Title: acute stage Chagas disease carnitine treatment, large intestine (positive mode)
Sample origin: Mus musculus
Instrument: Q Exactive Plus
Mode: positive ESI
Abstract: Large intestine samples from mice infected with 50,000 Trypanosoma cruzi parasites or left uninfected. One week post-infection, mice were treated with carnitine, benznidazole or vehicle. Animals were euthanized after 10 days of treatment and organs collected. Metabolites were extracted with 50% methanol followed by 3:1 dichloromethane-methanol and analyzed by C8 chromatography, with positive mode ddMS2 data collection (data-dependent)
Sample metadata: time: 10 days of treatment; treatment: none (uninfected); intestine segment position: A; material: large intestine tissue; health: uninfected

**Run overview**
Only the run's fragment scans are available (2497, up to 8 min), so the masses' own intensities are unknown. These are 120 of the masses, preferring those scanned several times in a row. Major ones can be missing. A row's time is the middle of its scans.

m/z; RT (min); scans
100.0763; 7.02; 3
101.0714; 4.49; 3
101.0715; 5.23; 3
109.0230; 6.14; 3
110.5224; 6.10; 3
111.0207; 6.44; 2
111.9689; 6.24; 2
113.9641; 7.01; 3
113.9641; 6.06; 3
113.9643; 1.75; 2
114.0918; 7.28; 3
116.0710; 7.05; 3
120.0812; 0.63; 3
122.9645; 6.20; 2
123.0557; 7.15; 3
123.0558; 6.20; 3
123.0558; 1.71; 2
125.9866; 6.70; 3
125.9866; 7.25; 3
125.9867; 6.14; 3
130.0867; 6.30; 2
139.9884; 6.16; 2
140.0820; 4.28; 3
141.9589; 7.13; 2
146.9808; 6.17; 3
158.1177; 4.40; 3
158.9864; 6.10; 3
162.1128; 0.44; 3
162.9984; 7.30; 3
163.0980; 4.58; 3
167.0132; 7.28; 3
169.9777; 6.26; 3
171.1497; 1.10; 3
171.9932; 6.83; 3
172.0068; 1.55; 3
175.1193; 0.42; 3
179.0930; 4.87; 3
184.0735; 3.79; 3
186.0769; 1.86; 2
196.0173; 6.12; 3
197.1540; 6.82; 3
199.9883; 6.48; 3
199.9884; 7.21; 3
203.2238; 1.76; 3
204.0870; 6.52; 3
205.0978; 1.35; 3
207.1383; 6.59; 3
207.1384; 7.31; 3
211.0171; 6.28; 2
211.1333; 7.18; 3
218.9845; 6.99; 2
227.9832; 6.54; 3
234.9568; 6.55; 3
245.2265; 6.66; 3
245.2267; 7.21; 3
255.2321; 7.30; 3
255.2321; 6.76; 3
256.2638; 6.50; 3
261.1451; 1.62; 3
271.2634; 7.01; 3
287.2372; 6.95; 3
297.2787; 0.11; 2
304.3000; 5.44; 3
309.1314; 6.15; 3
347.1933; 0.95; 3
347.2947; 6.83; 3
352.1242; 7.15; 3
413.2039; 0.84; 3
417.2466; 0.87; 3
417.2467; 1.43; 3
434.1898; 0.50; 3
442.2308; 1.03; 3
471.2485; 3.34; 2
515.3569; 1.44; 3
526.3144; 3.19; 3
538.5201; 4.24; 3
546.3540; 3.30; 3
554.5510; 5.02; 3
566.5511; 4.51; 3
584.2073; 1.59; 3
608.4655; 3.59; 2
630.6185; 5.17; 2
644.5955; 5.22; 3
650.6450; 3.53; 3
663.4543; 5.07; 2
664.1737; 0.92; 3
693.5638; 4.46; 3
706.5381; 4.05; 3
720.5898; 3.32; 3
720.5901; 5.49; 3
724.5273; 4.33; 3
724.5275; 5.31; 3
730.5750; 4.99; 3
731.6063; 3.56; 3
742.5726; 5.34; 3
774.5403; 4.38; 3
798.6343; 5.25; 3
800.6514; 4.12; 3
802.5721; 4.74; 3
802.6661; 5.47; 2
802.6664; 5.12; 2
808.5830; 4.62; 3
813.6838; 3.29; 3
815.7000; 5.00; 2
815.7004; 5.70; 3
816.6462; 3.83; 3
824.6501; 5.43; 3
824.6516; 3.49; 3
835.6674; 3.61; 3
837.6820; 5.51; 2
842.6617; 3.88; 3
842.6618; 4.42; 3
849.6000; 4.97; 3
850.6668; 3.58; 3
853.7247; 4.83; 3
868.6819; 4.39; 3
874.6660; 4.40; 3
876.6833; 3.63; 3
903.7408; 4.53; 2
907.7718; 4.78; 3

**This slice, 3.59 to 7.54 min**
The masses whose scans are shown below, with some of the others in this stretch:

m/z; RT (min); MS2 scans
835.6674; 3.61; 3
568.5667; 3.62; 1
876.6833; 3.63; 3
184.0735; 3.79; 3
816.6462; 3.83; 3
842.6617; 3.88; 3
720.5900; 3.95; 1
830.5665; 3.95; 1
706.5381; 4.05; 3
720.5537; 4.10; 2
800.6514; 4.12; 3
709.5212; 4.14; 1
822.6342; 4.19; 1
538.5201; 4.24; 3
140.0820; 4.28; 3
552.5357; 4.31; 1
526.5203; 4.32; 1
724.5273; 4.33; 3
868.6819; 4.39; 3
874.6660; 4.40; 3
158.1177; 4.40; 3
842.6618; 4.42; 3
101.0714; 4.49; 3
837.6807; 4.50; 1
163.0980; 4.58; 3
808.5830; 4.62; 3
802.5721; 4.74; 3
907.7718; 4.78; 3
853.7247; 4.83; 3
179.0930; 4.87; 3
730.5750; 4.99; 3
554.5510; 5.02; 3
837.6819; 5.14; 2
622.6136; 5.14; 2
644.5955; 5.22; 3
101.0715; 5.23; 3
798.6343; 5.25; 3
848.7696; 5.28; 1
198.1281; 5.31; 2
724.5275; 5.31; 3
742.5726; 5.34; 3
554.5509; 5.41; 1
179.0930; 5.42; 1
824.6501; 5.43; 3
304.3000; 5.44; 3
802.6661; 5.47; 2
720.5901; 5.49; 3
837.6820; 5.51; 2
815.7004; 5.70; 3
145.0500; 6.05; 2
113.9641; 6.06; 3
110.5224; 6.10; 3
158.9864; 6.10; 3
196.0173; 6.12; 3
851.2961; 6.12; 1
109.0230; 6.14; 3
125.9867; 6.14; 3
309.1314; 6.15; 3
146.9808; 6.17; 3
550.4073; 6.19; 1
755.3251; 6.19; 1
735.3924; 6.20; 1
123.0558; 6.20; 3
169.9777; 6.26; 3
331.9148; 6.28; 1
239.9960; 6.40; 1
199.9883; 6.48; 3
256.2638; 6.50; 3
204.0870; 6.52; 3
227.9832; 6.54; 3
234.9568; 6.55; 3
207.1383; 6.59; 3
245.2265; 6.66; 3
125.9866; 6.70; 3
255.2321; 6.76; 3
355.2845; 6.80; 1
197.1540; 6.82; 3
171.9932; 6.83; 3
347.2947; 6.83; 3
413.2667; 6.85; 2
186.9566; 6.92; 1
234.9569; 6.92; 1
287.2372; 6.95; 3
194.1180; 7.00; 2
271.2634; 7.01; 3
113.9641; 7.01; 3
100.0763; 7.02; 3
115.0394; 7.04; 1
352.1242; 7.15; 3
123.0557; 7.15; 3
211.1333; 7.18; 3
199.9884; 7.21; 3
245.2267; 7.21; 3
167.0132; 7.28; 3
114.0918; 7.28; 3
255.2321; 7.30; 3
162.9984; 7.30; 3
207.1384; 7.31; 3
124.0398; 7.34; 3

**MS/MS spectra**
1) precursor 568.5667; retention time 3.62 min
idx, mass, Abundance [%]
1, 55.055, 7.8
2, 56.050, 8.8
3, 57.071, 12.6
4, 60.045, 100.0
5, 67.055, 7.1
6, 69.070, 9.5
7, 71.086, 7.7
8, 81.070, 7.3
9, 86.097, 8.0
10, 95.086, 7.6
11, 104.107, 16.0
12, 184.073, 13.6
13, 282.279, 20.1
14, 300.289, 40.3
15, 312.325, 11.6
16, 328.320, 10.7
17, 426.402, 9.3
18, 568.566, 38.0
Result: Ion formula probably C36H74NO3+. Estimated probability 0.89.
Peak assignments:
- 55.055 C4H7+
- 56.050 C3H6N+
- 57.071 C4H9+
- 60.045 C2H6NO+
- 67.055 C5H7+
- 69.070 C5H9+
- 71.086 C5H11+
- 81.070 C6H9+
- 86.097 C5H12N+
- 95.086 C7H11+
- 104.107 C5H14NO+
- 282.279 C18H36NO+
- 300.289 C18H38NO2+
- 312.325 C20H42NO+
- 328.320 C20H42NO2+
- 568.566 C36H74NO3+ precursor

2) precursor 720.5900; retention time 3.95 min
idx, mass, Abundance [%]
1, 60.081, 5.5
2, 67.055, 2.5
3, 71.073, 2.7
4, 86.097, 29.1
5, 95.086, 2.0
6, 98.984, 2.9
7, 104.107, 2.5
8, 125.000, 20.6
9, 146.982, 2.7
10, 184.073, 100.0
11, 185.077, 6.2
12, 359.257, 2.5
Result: Ion formula C40H83NO7P+; adduct and structure open. Estimated probability 1.00. Class: Glycerophospholipids.
Peak assignments:
- 60.081 C3H10N+
- 86.097 C5H12N+
- 125.000 C2H6O4P+
- 184.073 C5H15NO4P+

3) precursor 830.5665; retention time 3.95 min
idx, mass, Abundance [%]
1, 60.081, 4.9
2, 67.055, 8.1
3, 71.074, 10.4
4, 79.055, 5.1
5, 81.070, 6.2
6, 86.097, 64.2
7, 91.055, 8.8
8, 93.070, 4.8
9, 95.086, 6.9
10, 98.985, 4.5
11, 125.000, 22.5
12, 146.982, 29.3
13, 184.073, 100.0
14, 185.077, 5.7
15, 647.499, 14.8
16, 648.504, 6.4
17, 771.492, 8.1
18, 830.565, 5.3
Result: Ion formula C46H82NNaO8P+; adduct and structure open. Estimated probability 0.92.
Peak assignments:
- 60.081 C3H10N+
- 67.055 C5H7+
- 79.055 C6H7+
- 81.070 C6H9+
- 86.097 C5H12N+
- 91.055 C7H7+
- 93.070 C7H9+
- 95.086 C7H11+
- 146.982 C2H5NaO4P+
- 771.492 C43H73NaO8P+ (loss of C3H9N)
- 830.565 C46H82NNaO8P+ precursor

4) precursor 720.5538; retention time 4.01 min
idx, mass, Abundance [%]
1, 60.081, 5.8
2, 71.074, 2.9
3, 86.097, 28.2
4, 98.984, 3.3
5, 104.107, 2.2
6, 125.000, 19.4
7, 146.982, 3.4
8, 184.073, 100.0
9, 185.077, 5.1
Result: Ion formula C39H79NO8P+; adduct and structure open. Estimated probability 1.00. Class: Glycerophospholipids.
Peak assignments:
- 60.081 C3H10N+
- 86.097 C5H12N+
- 125.000 C2H6O4P+
- 184.073 C5H15NO4P+

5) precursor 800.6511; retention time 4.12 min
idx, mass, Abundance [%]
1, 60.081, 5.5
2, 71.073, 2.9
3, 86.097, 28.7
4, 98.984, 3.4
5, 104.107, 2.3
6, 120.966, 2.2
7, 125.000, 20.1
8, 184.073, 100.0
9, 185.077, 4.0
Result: Level 3: PC O-38:2 | C46H90NO7P | [M+H]+. Sum composition; the individual chains are not resolved.
Peak assignments:
- 60.081 C3H10N+
- 86.097 C5H12N+
- 125.000 C2H6O4P+
- 184.073 C5H15NO4P+

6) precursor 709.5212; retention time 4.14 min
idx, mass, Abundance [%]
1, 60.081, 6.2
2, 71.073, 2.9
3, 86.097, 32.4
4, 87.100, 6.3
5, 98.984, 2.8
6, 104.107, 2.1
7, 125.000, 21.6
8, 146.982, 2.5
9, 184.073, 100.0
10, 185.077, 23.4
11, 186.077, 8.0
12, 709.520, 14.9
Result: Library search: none. No confident formula. Low-mass fragments fit 86.097 C5H12N+, 60.081 C3H10N+.

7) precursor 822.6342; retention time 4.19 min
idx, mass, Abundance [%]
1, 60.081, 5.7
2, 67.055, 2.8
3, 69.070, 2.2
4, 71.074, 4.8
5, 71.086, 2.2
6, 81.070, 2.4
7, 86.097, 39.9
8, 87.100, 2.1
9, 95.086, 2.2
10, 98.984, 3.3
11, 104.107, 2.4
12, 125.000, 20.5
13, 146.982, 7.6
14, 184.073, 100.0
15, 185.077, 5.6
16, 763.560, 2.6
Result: Appears at about the same time as scan 5, and the two masses fit one molecule, C46H90NO7P, as [M+H]+ there and [M+Na]+ here. So this ion is probably C46H90NNaO7P+.
Peak assignments:
- 60.081 C3H10N+
- 86.097 C5H12N+
- 146.982 C2H5NaO4P+

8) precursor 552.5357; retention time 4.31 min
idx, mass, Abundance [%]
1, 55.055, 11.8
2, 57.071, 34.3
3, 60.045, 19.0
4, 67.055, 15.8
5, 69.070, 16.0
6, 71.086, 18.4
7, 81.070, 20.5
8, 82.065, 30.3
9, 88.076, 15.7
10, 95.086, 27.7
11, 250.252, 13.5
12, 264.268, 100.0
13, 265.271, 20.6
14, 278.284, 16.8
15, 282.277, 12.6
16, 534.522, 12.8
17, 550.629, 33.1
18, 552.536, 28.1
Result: Ion formula C35H70NO3+; adduct and structure open. Estimated probability 1.00. Class: Sphingolipids.
Peak assignments:
- 55.055 C4H7+
- 57.071 C4H9+
- 60.045 C2H6NO+
- 67.055 C5H7+
- 69.070 C5H9+
- 71.086 C5H11+
- 81.070 C6H9+
- 82.065 C5H8N+
- 88.076 C4H10NO+
- 95.086 C7H11+
- 278.284 C19H36N+
- 552.536 C35H70NO3+ precursor

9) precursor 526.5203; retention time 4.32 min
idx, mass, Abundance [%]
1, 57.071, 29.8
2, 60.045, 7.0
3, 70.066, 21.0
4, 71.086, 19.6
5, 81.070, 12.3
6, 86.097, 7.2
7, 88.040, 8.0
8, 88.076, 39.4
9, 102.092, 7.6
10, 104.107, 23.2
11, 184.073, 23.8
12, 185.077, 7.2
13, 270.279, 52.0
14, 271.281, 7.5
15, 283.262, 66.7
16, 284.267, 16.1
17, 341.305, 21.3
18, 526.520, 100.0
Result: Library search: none. No confident formula. Low-mass fragments fit 104.107 C5H14NO+, 102.092 C5H12NO+, 88.076 C4H10NO+, 88.040 C3H6NO2+, 86.097 C5H12N+, 81.070 C6H9+, 71.086 C5H11+, 70.066 C4H8N+, 60.045 C2H6NO+, 57.071 C4H9+.

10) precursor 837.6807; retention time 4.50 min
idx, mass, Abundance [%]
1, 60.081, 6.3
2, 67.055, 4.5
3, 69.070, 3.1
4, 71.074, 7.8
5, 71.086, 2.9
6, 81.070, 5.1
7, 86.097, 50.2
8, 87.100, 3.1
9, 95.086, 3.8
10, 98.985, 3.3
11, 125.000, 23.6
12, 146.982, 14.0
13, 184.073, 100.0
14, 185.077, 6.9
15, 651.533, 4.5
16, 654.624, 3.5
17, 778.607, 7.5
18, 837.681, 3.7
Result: Ion formula C47H95N2NaO6P+; adduct and structure open. This ion alone may not settle the call. Estimated probability 0.94.
Peak assignments:
- 60.081 C3H10N+
- 67.055 C5H7+
- 81.070 C6H9+
- 86.097 C5H12N+
- 146.982 C2H5NaO4P+
- 778.607 C44H86NNaO6P+ (loss of C3H9N)
- 837.681 C47H95N2NaO6P+ precursor

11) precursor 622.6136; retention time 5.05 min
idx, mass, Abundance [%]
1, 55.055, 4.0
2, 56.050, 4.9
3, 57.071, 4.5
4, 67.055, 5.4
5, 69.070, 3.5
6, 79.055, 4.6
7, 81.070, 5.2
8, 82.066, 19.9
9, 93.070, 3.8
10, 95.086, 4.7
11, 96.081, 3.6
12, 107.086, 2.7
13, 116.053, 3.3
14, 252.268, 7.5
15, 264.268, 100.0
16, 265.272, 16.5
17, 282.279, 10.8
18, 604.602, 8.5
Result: Level 3: Cer 18:1;O2/22:0 | C40H79NO3 | [M+H]+.
Peak assignments:
- 55.055 C4H7+
- 56.050 C3H6N+
- 57.071 C4H9+
- 67.055 C5H7+
- 79.055 C6H7+
- 81.070 C6H9+
- 82.066 C5H8N+
- 95.086 C7H11+
- 252.268 C17H34N+
- 264.268 C18H34N+
- 282.279 C18H36NO+
- 604.602 C40H78NO2+ (loss of H2O)

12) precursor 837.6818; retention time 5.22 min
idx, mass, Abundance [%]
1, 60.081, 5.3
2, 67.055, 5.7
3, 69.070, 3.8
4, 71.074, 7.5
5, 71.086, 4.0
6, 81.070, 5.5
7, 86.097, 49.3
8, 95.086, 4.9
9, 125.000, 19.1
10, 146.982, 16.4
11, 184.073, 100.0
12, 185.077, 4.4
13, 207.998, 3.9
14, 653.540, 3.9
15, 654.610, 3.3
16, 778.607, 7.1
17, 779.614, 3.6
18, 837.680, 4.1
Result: Ion formula C47H95N2NaO6P+; adduct and structure open. This ion alone may not settle the call. Estimated probability 0.93.
Peak assignments:
- 60.081 C3H10N+
- 67.055 C5H7+
- 81.070 C6H9+
- 86.097 C5H12N+
- 95.086 C7H11+
- 146.982 C2H5NaO4P+
- 778.607 C44H86NNaO6P+ (loss of C3H9N)
- 837.680 C47H95N2NaO6P+ precursor

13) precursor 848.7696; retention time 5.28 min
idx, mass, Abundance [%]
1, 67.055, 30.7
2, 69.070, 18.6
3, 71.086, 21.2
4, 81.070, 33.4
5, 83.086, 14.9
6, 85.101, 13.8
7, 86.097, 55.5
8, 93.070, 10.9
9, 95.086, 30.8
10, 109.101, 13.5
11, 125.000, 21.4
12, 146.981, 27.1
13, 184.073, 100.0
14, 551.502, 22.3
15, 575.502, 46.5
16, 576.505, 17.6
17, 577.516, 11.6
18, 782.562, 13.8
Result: Level 4: C53H102NO6+.
Peak assignments:
- 67.055 C5H7+
- 69.070 C5H9+
- 71.086 C5H11+
- 81.070 C6H9+
- 83.086 C6H11+
- 85.101 C6H13+
- 86.097 C5H12N+
- 93.070 C7H9+
- 95.086 C7H11+
- 109.101 C8H13+
- 551.502 C35H67O4+
- 575.502 C37H67O4+

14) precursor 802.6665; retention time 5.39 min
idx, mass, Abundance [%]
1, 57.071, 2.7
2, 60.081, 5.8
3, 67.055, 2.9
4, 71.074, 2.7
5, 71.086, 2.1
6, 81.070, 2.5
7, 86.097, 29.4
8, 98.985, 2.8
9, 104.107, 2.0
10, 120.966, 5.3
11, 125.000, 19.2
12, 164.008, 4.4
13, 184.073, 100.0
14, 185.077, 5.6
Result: Lipid: PC O-38:1 (C46H92NO7P, [M+H]+).
Peak assignments:
- 60.081 C3H10N+
- 86.097 C5H12N+
- 125.000 C2H6O4P+
- 184.073 C5H15NO4P+

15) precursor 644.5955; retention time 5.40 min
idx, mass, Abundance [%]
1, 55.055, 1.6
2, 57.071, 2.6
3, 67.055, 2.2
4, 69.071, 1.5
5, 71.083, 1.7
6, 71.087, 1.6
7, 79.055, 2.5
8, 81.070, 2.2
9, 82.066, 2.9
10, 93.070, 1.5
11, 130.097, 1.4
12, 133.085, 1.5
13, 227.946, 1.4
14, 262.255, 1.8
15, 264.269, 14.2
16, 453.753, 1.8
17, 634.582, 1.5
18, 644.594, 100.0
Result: This mass peaks at the same time as that of scan 11, and the two masses fit one molecule, C40H79NO3, as [M+H]+ there and [M+Na]+ here. Lipid Cer 40:1;O2 (C40H79NO3, [M+Na]+); chains and positions are not fixed. This ion alone may not settle the call. Estimated probability 0.90.
Peak assignments:
- 55.055 C4H7+
- 57.071 C4H9+
- 67.055 C5H7+
- 69.071 C5H9+
- 79.055 C6H7+
- 81.070 C6H9+
- 82.066 C5H8N+
- 93.070 C7H9+
- 262.255 C18H32N+
- 264.269 C18H34N+
- 644.594 C40H79NNaO3+ precursor

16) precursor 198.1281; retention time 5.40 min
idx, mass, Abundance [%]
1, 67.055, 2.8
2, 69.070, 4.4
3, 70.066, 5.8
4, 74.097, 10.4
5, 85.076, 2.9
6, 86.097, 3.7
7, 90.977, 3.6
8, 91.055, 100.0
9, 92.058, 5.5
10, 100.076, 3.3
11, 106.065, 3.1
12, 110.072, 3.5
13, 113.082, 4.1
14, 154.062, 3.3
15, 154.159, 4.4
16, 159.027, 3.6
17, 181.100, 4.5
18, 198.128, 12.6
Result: Ion formula C14H16N+; adduct and structure open. Estimated probability 1.00.
Peak assignments:
- 69.070 C5H9+
- 70.066 C4H8N+
- 91.055 C7H7+
- 198.128 C14H16N+ precursor

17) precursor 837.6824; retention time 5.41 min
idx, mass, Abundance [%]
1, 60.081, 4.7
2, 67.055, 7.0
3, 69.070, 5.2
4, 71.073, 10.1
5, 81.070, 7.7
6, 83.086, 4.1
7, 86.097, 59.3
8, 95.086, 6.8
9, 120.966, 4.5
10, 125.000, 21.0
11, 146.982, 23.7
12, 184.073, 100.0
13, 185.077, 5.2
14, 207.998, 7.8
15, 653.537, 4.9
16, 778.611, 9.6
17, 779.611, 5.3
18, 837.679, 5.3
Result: Ion formula C47H95N2NaO6P+; adduct and structure open. This ion alone may not settle the call. Estimated probability 0.95.
Peak assignments:
- 60.081 C3H10N+
- 67.055 C5H7+
- 69.070 C5H9+
- 81.070 C6H9+
- 83.086 C6H11+
- 86.097 C5H12N+
- 95.086 C7H11+
- 146.982 C2H5NaO4P+
- 207.998 C3H8NNaO6P+
- 778.611 C44H86NNaO6P+ (loss of C3H9N)
- 837.679 C47H95N2NaO6P+ precursor

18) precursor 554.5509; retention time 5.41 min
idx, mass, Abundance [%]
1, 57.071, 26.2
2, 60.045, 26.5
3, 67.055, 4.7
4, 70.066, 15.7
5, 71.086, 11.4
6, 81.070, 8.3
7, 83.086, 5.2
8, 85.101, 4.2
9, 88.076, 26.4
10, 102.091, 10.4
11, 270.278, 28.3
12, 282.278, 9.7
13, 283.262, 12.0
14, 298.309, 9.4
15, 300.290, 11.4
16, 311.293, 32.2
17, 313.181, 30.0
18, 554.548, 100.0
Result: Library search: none. No confident formula. Low-mass fragments fit 88.076 C4H10NO+, 85.101 C6H13+, 83.086 C6H11+, 81.070 C6H9+, 71.086 C5H11+, 70.066 C4H8N+, 67.055 C5H7+, 60.045 C2H6NO+, 57.071 C4H9+.

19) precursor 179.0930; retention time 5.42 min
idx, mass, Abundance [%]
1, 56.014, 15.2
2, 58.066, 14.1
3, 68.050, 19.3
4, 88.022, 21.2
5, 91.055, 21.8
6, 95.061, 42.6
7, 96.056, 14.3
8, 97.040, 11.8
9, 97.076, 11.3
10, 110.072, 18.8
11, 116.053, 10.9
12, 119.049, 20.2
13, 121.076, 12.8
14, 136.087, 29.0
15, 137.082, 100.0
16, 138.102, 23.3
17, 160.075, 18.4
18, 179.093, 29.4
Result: Ion formula probably C8H11N4O+. Estimated probability 0.77.
Peak assignments:
- 56.014 C2H2NO+
- 58.066 C3H8N+
- 68.050 C4H6N+
- 95.061 C5H7N2+ (loss of C3H4N2O)
- 96.056 C4H6N3+ (loss of C4H5NO)
- 97.040 C4H5N2O+ (loss of C4H6N2)
- 97.076 C5H9N2+ (loss of C3H2N2O)
- 110.072 C5H8N3+ (loss of C3H3NO)
- 121.076 C7H9N2+ (loss of CH2N2O)
- 136.087 C7H10N3+ (loss of HNCO)
- 137.082 C6H9N4+ (loss of C2H2O)
- 160.075 C8H8N4+•
- 179.093 C8H11N4O+ precursor

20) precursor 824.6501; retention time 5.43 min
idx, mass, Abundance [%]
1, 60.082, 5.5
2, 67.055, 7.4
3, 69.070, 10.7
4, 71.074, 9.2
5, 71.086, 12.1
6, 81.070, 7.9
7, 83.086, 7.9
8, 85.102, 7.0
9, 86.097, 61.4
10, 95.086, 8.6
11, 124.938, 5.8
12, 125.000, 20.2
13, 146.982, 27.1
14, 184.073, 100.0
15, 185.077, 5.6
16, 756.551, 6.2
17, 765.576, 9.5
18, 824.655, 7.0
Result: Appears at about the same time as scan 14, and the two masses fit one molecule, C46H92NO7P, as [M+H]+ there and [M+Na]+ here. Going by this scan only: Likely formula C48H90NO7P ([M+H]+, ion C48H91NO7P+). Estimated probability 0.92.
Peak assignments:
- 60.082 C3H10N+
- 67.055 C5H7+
- 69.070 C5H9+
- 71.086 C5H11+
- 81.070 C6H9+
- 83.086 C6H11+
- 85.102 C6H13+
- 86.097 C5H12N+
- 95.086 C7H11+
- 125.000 C2H6O4P+
- 184.073 C5H15NO4P+
- 824.655 C48H91NO7P+ precursor

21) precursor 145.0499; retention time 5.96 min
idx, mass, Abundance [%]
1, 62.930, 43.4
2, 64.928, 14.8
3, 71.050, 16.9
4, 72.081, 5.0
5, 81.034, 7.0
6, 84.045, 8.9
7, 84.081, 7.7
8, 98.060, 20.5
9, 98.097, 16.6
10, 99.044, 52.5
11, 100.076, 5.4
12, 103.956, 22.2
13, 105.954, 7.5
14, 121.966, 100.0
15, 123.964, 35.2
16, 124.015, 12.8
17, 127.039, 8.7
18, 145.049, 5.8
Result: Ion formula C6H9O4+; adduct and structure open. Some main peaks are unassigned, so the spectrum may be mixed.

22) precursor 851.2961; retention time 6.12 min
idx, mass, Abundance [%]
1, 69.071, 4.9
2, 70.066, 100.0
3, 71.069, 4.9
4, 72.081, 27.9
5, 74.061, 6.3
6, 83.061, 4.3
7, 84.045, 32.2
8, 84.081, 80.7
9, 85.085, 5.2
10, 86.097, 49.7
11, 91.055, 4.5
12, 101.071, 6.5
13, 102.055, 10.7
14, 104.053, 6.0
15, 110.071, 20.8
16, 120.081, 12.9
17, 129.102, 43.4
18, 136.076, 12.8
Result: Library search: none. No confident formula. Low-mass fragments fit 120.081 C8H10N+, 110.071 C5H8N3+, 102.055 C4H8NO2+, 101.071 C4H9N2O+, 86.097 C5H12N+, 84.081 C5H10N+, 84.045 C4H6NO+, 74.061 C3H8NO+, 72.081 C4H10N+, 70.066 C4H8N+.

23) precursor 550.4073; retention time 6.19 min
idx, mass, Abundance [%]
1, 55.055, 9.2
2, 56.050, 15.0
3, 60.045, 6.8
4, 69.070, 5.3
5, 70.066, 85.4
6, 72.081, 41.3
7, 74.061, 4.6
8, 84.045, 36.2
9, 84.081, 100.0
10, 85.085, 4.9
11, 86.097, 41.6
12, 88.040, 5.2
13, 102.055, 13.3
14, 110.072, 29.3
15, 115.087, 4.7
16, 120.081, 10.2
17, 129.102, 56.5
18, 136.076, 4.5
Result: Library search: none. Tentative formulas, best first: C27H56N3O8+, score 0.10. Low-mass fragments fit 120.081 C8H10N+, 110.072 C5H8N3+, 102.055 C4H8NO2+, 88.040 C3H6NO2+, 86.097 C5H12N+, 84.081 C5H10N+, 84.045 C4H6NO+, 72.081 C4H10N+, 70.066 C4H8N+, 69.070 C5H9+, 60.045 C2H6NO+, 56.050 C3H6N+, 55.055 C4H7+.

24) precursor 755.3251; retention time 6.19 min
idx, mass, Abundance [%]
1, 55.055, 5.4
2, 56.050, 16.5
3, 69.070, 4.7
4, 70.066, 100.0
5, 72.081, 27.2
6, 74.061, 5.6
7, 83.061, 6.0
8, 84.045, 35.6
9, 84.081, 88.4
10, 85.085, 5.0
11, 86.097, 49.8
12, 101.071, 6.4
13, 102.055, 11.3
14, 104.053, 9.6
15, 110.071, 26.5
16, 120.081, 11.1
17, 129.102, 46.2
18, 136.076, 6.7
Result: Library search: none. No confident formula. Low-mass fragments fit 120.081 C8H10N+, 110.071 C5H8N3+, 102.055 C4H8NO2+, 101.071 C4H9N2O+, 86.097 C5H12N+, 84.081 C5H10N+, 84.045 C4H6NO+, 83.061 C4H7N2+, 74.061 C3H8NO+, 72.081 C4H10N+, 70.066 C4H8N+, 56.050 C3H6N+, 55.055 C4H7+.

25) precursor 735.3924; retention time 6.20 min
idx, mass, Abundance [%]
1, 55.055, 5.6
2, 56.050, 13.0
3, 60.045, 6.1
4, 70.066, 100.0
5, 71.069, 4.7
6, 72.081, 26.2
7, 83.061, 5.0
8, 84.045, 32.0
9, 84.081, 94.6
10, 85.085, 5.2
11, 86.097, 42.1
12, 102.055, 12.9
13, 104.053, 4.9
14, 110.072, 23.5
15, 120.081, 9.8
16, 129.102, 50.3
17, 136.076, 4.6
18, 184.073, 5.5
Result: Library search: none. No confident formula. Low-mass fragments fit 120.081 C8H10N+, 110.072 C5H8N3+, 102.055 C4H8NO2+, 86.097 C5H12N+, 84.081 C5H10N+, 84.045 C4H6NO+, 83.061 C4H7N2+, 72.081 C4H10N+, 70.066 C4H8N+, 60.045 C2H6NO+, 56.050 C3H6N+, 55.055 C4H7+.

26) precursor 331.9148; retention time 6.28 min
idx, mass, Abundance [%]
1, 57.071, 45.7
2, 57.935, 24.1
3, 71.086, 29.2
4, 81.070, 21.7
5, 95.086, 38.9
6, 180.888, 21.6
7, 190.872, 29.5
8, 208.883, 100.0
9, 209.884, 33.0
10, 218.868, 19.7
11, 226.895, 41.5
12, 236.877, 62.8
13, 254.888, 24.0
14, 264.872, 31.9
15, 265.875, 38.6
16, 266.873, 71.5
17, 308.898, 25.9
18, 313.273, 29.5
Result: Reads as inorganic or metal-containing ion. Estimated probability 0.80.

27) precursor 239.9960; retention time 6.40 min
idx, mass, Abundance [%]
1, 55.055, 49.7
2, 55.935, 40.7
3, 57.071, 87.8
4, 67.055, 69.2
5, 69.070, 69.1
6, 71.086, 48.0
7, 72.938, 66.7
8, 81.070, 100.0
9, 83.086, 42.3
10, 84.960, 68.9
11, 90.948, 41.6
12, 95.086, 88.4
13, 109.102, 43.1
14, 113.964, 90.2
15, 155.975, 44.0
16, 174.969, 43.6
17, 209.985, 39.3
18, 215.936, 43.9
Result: Reads as iron adduct ion (FeC8H10NO4+). Estimated probability 0.87.

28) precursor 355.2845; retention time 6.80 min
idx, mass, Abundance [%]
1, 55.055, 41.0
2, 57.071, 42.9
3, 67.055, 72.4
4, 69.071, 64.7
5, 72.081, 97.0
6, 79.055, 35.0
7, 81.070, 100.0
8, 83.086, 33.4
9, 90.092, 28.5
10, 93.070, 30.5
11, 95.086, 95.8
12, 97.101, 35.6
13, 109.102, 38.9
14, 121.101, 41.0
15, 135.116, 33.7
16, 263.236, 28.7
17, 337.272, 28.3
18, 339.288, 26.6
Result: Likely formula C21H38O4 ([M+H]+, ion C21H39O4+). Estimated probability 0.92. Class: Fatty Acyls.
Peak assignments:
- 55.055 C4H7+
- 57.071 C4H9+
- 67.055 C5H7+
- 69.071 C5H9+
- 79.055 C6H7+
- 81.070 C6H9+
- 83.086 C6H11+
- 93.070 C7H9+
- 95.086 C7H11+
- 97.101 C7H13+
- 109.102 C8H13+
- 121.101 C9H13+
- 135.116 C10H15+

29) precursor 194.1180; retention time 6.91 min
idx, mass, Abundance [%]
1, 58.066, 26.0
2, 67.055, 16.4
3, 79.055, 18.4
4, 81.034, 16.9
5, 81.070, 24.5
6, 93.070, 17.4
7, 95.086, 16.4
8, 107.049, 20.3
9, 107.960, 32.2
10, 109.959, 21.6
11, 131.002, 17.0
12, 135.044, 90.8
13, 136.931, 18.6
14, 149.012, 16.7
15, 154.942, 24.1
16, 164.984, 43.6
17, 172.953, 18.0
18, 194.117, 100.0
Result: Likely formula C11H15NO2 ([M+H]+, ion C11H16NO2+). Estimated probability 0.71.
Peak assignments:
- 58.066 C3H8N+
- 67.055 C5H7+
- 79.055 C6H7+
- 81.034 C5H5O+
- 81.070 C6H9+
- 93.070 C7H9+
- 95.086 C7H11+ (loss of C4H5NO2)
- 107.049 C7H7O+ (loss of C4H9NO)
- 135.044 C8H7O2+ (loss of C3H9N)
- 194.117 C11H16NO2+ precursor

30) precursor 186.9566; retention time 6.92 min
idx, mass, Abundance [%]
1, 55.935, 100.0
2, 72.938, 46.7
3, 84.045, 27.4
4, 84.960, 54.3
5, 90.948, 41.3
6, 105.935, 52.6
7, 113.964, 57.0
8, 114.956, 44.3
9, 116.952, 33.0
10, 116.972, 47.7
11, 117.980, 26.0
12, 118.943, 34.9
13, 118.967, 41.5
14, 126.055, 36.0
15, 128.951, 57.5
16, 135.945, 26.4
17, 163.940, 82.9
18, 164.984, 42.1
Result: Reads as inorganic or metal-containing ion. Estimated probability 0.80.

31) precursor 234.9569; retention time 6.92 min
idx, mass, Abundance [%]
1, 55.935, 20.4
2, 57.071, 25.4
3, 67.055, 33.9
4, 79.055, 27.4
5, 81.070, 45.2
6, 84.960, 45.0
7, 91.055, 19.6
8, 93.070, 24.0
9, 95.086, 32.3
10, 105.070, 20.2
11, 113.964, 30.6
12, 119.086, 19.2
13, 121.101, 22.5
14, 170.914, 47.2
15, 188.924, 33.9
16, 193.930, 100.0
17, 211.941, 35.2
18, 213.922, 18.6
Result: Reads as inorganic or metal-containing ion. A better scan would help confirm this. Estimated probability 0.78.

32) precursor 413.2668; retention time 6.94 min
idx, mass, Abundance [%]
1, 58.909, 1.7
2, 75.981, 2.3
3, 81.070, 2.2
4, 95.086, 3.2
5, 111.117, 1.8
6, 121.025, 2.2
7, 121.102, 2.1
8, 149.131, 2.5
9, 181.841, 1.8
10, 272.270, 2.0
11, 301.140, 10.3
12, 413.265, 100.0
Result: Likely formula C24H38O4 ([M+Na]+, ion C24H38NaO4+). Estimated probability 0.93. Class: Benzene and substituted derivatives.
Peak assignments:
- 81.070 C6H9+
- 95.086 C7H11+
- 111.117 C8H15+
- 121.102 C9H13+
- 301.140 C16H22NaO4+
- 413.265 C24H38NaO4+ precursor

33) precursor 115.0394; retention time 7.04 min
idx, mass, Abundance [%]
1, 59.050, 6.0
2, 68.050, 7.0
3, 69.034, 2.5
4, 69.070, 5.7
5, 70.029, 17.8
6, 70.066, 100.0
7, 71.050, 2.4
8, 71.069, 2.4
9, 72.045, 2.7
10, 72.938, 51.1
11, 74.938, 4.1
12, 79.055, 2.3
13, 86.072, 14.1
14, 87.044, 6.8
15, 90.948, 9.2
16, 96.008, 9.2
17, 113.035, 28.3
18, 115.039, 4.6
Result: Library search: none. No confident formula. Low-mass fragments fit 87.044 C4H7O2+, 70.029 C3H4NO+, 59.050 C3H7O+.

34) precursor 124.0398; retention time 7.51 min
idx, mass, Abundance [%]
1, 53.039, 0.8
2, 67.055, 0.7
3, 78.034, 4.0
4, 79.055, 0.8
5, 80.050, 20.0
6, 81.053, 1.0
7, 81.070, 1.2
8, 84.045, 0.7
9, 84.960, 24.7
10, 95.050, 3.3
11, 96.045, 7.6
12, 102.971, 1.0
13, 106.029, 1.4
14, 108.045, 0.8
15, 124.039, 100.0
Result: Ion formula C6H6NO2+; adduct and structure open. Estimated probability 1.00. Class: Pyridines and derivatives.
Peak assignments:
- 78.034 C5H4N+ (loss of CH2O2)
- 80.050 C5H6N+ (loss of CO2)
- 96.045 C5H6NO+ (loss of CO)
- 106.029 C6H4NO+ (loss of H2O)
- 124.039 C6H6NO2+ precursor

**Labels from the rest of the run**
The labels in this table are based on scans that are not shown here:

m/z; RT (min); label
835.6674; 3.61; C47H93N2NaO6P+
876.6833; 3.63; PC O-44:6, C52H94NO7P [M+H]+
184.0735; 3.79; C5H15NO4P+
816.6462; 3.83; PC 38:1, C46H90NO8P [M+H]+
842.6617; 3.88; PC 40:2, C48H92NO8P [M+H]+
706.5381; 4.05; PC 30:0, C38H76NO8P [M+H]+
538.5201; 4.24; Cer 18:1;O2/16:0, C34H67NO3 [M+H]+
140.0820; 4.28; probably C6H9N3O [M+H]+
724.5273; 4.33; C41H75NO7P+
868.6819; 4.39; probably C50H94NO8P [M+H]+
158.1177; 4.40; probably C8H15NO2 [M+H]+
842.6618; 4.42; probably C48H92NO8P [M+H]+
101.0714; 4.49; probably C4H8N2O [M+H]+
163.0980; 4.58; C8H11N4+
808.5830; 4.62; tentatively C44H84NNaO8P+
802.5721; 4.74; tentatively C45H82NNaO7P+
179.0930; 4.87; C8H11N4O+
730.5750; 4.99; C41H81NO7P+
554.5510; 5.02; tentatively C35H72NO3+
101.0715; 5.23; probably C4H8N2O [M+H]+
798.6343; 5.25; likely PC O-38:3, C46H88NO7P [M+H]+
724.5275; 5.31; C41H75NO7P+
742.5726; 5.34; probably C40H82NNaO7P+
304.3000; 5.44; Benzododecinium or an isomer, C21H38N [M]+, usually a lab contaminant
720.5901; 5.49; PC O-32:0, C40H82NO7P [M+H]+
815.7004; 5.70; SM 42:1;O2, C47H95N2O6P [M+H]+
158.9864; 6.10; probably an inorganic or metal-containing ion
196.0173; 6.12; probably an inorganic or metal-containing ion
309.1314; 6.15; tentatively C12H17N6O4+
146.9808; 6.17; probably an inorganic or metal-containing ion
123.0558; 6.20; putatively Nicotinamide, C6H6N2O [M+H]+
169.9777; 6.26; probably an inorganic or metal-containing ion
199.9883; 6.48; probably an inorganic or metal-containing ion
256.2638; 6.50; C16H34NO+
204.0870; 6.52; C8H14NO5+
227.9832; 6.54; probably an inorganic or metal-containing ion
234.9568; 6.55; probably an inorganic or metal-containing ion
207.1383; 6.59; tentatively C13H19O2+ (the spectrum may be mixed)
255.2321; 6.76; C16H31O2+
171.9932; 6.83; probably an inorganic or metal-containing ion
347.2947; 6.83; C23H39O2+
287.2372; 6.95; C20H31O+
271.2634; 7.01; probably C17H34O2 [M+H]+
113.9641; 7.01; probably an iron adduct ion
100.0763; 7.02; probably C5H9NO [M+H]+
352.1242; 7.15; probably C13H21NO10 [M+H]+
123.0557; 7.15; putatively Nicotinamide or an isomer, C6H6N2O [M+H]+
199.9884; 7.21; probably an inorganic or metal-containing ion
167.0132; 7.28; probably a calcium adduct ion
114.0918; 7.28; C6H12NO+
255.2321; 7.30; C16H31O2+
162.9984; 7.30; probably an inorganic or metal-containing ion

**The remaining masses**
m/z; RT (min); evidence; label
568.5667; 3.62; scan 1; tentatively C36H74NO3+
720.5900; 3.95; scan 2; C40H83NO7P+
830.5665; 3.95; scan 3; C46H82NNaO8P+
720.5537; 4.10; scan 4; C39H79NO8P+
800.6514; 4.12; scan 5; PC O-38:2, C46H90NO7P [M+H]+
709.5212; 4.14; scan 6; not assigned
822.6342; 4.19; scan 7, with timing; probably [M+Na]+ of the molecule that gives 800.6514 (PC O-38:2)
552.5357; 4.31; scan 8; C35H70NO3+
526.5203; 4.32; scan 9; not assigned
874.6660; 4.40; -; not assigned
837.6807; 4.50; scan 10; probably C47H95N2NaO6P+
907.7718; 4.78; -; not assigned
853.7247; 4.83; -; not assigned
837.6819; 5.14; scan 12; probably C47H95N2NaO6P+
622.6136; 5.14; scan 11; Cer 18:1;O2/22:0, C40H79NO3 [M+H]+
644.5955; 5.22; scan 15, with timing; probably [M+Na]+ of the molecule that gives 622.6136 (Cer 18:1;O2/22:0)
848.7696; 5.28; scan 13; C53H102NO6+
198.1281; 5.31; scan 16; C14H16N+
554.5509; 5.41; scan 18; not assigned
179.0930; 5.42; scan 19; tentatively C8H11N4O+
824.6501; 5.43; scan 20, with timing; probably C48H90NO7P [M+H]+, though it may just be [M+Na]+ of the molecule that gives 802.6661 (PC O-38:1)
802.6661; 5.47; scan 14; PC O-38:1, C46H92NO7P [M+H]+
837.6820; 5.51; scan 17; probably C47H95N2NaO6P+
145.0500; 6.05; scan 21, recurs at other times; probably C6H9O4+ (the spectrum may be mixed) (perhaps background, or a peak's tail)
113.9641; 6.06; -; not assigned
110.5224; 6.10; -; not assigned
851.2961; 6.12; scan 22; not assigned
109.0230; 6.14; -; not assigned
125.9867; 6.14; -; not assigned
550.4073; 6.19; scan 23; not assigned
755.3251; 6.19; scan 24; not assigned
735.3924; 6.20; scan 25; not assigned
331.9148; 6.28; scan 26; probably an inorganic or metal-containing ion
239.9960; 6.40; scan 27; probably an iron adduct ion
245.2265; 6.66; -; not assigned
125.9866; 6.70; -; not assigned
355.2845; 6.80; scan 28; probably C21H38O4 [M+H]+
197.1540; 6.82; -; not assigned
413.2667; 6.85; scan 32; probably C24H38O4 [M+Na]+
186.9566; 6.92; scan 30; probably an inorganic or metal-containing ion
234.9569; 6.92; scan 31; probably an inorganic or metal-containing ion
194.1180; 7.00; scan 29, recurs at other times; probably C11H15NO2 [M+H]+ (perhaps background, or a peak's tail)
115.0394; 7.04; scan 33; not assigned
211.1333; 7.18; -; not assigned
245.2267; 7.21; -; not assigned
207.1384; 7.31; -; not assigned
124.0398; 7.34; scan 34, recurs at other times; C6H6NO2+ (perhaps background, or a peak's tail)

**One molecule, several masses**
- At 4.12 min, 2 masses probably come from one molecule, PC O-38:2 (C46H90NO7P): 800.6514 [M+H]+ and 822.6342 [M+Na]+.
- At 5.14 min, 2 masses probably come from one molecule, Cer 18:1;O2/22:0 (C40H79NO3): 622.6136 [M+H]+ and 644.5955 [M+Na]+.